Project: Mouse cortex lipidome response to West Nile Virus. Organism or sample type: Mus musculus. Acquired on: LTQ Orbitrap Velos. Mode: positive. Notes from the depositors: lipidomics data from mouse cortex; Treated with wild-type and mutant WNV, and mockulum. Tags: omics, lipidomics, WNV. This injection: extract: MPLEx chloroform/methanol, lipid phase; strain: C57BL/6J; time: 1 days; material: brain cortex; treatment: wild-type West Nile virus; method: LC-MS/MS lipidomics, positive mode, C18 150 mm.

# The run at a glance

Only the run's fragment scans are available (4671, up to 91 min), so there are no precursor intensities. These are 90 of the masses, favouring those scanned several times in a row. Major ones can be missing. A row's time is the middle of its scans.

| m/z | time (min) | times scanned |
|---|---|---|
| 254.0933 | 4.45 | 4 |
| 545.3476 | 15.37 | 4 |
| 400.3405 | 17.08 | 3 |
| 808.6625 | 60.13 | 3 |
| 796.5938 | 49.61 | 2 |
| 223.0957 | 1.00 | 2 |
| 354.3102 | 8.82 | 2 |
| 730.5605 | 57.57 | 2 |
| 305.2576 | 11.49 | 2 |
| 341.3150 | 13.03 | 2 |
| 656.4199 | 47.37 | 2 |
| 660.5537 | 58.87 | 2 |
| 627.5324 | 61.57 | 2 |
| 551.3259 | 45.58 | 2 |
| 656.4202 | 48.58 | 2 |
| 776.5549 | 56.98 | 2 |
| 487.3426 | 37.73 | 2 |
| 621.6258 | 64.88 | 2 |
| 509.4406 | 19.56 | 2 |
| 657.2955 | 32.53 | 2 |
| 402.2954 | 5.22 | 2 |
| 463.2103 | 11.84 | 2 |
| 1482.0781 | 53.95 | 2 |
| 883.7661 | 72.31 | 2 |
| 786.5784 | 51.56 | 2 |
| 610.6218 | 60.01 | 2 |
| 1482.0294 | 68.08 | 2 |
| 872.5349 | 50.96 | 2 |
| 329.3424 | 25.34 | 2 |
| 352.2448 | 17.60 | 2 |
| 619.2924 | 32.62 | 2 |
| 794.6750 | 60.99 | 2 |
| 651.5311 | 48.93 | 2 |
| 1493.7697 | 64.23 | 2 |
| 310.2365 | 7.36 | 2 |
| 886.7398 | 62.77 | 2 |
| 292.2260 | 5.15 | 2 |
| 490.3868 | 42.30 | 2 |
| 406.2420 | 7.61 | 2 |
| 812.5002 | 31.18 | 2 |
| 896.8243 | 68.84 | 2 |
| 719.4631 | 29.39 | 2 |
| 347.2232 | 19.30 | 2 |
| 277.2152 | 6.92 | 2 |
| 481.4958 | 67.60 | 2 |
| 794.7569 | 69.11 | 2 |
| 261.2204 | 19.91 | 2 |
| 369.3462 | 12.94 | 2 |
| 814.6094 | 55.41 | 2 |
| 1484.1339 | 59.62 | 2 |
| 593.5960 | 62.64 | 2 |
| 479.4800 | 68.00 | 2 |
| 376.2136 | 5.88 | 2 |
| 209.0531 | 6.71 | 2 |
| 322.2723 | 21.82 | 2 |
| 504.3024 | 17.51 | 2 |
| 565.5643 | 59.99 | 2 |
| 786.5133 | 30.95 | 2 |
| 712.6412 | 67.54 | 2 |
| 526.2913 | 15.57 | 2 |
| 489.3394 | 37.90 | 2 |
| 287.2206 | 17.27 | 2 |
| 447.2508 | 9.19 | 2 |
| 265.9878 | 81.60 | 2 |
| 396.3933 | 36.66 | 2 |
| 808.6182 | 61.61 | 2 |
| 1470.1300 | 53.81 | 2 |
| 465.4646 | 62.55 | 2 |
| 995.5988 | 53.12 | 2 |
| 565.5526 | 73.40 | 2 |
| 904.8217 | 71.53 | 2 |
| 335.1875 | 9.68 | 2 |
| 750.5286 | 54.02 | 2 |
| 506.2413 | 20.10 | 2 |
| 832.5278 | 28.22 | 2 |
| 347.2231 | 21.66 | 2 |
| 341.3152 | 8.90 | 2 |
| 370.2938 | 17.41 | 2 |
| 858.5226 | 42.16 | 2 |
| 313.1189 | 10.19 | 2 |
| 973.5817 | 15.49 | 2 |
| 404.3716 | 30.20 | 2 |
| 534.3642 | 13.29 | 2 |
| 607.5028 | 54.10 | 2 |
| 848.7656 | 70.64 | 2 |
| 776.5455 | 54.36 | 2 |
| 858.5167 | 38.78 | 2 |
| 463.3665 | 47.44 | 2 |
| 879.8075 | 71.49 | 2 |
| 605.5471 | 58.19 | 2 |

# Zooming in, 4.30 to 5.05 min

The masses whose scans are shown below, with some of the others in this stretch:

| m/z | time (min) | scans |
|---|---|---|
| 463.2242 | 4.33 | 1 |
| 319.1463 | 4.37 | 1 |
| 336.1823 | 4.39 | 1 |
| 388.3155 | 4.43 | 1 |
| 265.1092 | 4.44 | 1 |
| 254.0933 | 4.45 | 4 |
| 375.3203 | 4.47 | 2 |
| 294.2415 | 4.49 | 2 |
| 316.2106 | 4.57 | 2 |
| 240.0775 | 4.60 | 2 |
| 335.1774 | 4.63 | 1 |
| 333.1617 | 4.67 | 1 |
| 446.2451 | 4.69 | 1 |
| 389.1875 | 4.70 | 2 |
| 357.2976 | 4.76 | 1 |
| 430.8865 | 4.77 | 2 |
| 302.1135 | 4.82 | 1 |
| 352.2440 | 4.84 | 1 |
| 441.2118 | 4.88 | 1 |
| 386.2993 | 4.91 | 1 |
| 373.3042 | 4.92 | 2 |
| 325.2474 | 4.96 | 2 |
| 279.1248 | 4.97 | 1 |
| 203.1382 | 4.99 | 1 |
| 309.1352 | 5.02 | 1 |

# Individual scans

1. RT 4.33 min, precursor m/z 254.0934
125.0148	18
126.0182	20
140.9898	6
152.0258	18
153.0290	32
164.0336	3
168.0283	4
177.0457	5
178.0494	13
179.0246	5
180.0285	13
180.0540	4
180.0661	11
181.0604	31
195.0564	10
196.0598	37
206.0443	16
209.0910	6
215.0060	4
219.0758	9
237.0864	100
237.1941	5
Ion formula C13H17ClNO2+; adduct and structure open. This scan alone may not settle the call. Much of the strong signal is not assigned to this ion.

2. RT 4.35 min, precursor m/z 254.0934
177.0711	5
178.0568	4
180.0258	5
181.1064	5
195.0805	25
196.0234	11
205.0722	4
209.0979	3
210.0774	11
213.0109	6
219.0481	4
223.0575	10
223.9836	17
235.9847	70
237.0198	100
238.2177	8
Ion formula C13H17ClNO2+; adduct and structure open. This scan alone may not settle the call. Much of the strong signal is not assigned to this ion.

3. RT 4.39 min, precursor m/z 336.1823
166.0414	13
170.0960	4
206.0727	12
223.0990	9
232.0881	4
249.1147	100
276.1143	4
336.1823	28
Ion C18H27ClN3O+, likely [M+H]+ of C18H26ClN3O; structure open.
Annotated peaks: 166.0414 C9H9ClN+ (C9H18N2O lost) | 206.0727 C12H13ClN+ (C6H14N2O lost) | 223.0990 C12H16ClN2+ (C6H11NO lost) | 249.1147 C14H18ClN2+ (C4H9NO lost) | 276.1143 C16H19ClNO+ (C2H8N2 lost) | 336.1823 precursor

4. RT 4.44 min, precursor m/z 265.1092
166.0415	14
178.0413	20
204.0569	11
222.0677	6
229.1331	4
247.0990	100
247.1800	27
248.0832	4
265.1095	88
Ion formula probably C14H18ClN2O+.
Annotated peaks: 166.0415 C9H9ClN+ (C5H9NO lost) | 178.0413 C10H9ClN+ (C4H9NO lost) | 204.0569 C12H11ClN+ (C2H7NO lost) | 222.0677 C12H13ClNO+ (C2H5N lost) | 229.1331 C14H17N2O+ (HCl lost) | 247.0990 C14H16ClN2+ (H2O lost) | 248.0832 C14H15ClNO+ (NH3 lost) | 265.1095 precursor

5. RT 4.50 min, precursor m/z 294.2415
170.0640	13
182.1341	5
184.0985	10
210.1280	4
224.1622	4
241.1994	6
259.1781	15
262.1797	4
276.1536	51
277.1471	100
Ion formula C18H32NO2+; adduct and structure open. This scan alone may not settle the call. Much of the strong signal is not assigned to this ion.

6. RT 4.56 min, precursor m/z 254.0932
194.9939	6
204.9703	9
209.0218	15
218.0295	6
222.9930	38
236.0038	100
Ion formula C13H17ClNO2+; adduct and structure open. This scan alone may not settle the call. Much of the strong signal is not assigned to this ion.

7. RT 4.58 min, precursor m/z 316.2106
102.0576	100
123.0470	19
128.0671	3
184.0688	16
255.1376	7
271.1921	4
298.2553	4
Ion formula probably C16H30NO5+. Much of the strong signal is not assigned to this ion.

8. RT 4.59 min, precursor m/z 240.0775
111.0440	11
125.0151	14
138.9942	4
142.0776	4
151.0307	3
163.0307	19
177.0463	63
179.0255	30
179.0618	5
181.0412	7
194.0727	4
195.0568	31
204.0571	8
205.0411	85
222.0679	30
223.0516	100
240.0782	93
Likely Hydroxynorketamine, NC1(c2ccccc2Cl)CCCC(O)C1=O (C12H14ClNO2, [M+H]+).
Chance of each structure for C12H14ClNO2 [M+H]+: 0.72 Hydroxynorketamine, NC1(c2ccccc2Cl)CCCC(O)C1=O | 0.05 2-amino-2-(2-chlorophenyl)-5-hydroxycyclohexan-1-one, NC1(c2ccccc2Cl)CCC(O)CC1=O | 0.23 something else
Annotated peaks: 111.0440 C6H7O2+ (C6H8ClN lost) | 125.0151 C7H6Cl+ chlorobenzyl | 138.9942 C7H4ClO+ (C5H11NO lost) | 163.0307 C10H8Cl+ (C2H7NO2 lost) | 177.0463 C11H10Cl+ (CH5NO2 lost) | 179.0255 C10H8ClO+ (C2H7NO lost) | 179.0618 C11H12Cl+ (CH3NO2 lost) | 181.0412 C10H10ClO+ (C2H5NO lost) | 195.0568 C11H12ClO+ (CH3NO lost) | 204.0571 C12H11ClN+ (2 H2O lost) | 205.0411 C12H10ClO+ (H2O + NH3 lost) | 222.0679 C12H13ClNO+ (H2O lost) | 223.0516 C12H12ClO2+ (NH3 lost) | 240.0782 precursor

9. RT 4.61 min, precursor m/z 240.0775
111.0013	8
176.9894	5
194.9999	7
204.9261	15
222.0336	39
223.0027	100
Ion formula C12H15ClNO2+; adduct and structure open. This scan alone may not settle the call. Much of the strong signal is not assigned to this ion.

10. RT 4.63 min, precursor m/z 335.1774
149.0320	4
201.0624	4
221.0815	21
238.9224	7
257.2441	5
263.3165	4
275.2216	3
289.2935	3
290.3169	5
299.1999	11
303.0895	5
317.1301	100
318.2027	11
Ion formula C18H27N2O2S+; adduct and structure open. This scan alone may not settle the call. Much of the strong signal is not assigned to this ion.

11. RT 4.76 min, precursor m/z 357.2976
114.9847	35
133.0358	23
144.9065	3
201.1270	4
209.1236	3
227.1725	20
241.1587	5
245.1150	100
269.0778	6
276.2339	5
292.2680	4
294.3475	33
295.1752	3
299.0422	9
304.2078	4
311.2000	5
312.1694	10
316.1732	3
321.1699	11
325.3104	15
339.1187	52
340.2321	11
Ion formula probably C21H41O4+. Much of the strong signal is not assigned to this ion.

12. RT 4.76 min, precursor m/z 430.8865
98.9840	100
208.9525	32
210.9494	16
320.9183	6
Reads as inorganic or metal-containing ion.

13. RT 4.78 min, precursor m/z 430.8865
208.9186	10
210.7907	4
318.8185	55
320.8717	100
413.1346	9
Reads as inorganic or metal-containing ion. This scan alone may not settle the call.

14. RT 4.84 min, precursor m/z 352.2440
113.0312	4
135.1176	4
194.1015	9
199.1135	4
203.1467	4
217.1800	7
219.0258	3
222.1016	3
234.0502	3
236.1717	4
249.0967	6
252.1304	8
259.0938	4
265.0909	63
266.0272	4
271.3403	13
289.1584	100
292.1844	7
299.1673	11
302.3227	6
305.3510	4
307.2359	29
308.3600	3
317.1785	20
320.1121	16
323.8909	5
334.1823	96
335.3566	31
Ion formula C18H35NNaO4+; adduct and structure open. Another ion of the same compound would help confirm this.

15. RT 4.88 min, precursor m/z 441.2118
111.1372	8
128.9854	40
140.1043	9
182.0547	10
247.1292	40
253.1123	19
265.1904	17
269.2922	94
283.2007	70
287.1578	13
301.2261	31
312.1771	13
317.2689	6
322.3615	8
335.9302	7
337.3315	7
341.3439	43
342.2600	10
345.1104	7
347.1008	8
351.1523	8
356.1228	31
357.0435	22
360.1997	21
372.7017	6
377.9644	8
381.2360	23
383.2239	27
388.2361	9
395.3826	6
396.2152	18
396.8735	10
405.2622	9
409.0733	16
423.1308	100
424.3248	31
Ion formula probably C23H29N4O5+. This scan alone may not settle the call. Much of the strong signal is not assigned to this ion.

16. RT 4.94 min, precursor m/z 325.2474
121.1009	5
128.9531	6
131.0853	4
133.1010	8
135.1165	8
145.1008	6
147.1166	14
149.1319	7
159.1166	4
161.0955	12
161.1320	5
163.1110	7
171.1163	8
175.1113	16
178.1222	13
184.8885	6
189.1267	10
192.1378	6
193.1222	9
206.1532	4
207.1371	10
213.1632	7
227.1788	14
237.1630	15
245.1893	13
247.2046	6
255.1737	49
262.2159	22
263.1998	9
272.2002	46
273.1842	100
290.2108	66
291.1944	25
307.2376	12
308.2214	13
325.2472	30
Formula candidates: C18H33N2O3+, score 0.84. Top candidate: [M+H]+ of C18H32N2O3. Under C18H33N2O3+: fragment formulas: 308.2214 C18H30NO3+, 307.2376 C18H31N2O2+, 290.2108 C18H28NO2+, 272.2002 C18H26NO+, 263.1998 C17H27O2+, 262.2159 C17H28NO+, 247.2046 C17H27O+, 245.1893 C17H25O+, 227.1788 C17H23+, 213.1632 C16H21+, 207.1371 C13H19O2+, 206.1532 C13H20NO+, 193.1222 C12H17O2+, 192.1378 C12H18NO+, 178.1222 C11H16NO+, 175.1113 C12H15O+, 171.1163 C13H15+, 163.1110 C11H15O+, 161.1320 C12H17+, 161.0955 C11H13O+, 159.1166 C12H15+, 149.1319 C11H17+, 147.1166 C11H15+, 145.1008 C11H13+, 135.1165 C10H15+, 133.1010 C10H13+, 131.0853 C10H11+, 121.1009 C9H13+. Precursor loses NH3 to 308.2214, H2O to 307.2376, H2O + NH3 to 290.2108.

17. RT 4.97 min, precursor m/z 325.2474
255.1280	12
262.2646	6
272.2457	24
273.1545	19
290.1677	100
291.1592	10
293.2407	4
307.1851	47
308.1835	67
Ion formula probably C18H33N2O3+. Another ion of the same compound would help confirm this. Much of the strong signal is not assigned to this ion.

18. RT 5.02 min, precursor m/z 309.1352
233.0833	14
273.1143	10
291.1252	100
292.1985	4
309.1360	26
Ion C16H22ClN2O2+, likely [M+H]+ of C16H21ClN2O2; structure open.
Annotated peaks: 233.0833 C13H14ClN2+ (C3H8O2 lost) | 273.1143 C16H18ClN2+ (2 H2O lost) | 291.1252 C16H20ClN2O+ (H2O lost) | 309.1360 precursor

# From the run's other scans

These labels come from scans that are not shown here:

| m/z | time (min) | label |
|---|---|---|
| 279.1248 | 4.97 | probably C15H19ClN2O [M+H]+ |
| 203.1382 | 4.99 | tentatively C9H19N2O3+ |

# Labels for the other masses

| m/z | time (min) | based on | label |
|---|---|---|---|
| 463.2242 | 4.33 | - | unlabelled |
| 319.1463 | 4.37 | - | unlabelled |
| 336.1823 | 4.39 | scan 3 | probably C18H26ClN3O [M+H]+ |
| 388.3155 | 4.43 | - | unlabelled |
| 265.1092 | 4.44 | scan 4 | tentatively C14H18ClN2O+ |
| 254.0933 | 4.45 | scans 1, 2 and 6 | probably C13H17ClNO2+ (the spectrum may be mixed) |
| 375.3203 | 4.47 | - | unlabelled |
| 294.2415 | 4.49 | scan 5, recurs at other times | probably C18H32NO2+ (the spectrum may be mixed) (perhaps background, or a peak's tail) |
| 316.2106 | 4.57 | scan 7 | tentatively C16H30NO5+ (the spectrum may be mixed) |
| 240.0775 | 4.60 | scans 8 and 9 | likely Hydroxynorketamine, C12H14ClNO2 [M+H]+ |
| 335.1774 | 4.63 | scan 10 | probably C18H27N2O2S+ (the spectrum may be mixed) |
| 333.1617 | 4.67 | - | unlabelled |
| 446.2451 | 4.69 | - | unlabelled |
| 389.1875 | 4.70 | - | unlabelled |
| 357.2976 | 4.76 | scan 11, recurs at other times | tentatively C21H41O4+ (the spectrum may be mixed) (perhaps background, or a peak's tail) |
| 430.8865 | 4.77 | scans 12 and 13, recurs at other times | probably an inorganic or metal-containing ion (perhaps background, or a peak's tail) |
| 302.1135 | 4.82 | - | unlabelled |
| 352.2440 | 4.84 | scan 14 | probably C18H35NNaO4+ |
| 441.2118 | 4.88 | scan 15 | tentatively C23H29N4O5+ (the spectrum may be mixed) |
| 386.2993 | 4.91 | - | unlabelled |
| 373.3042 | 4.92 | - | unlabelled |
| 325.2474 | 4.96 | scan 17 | tentatively C18H33N2O3+ (the spectrum may be mixed) |
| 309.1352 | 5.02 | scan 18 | probably C16H21ClN2O2 [M+H]+ |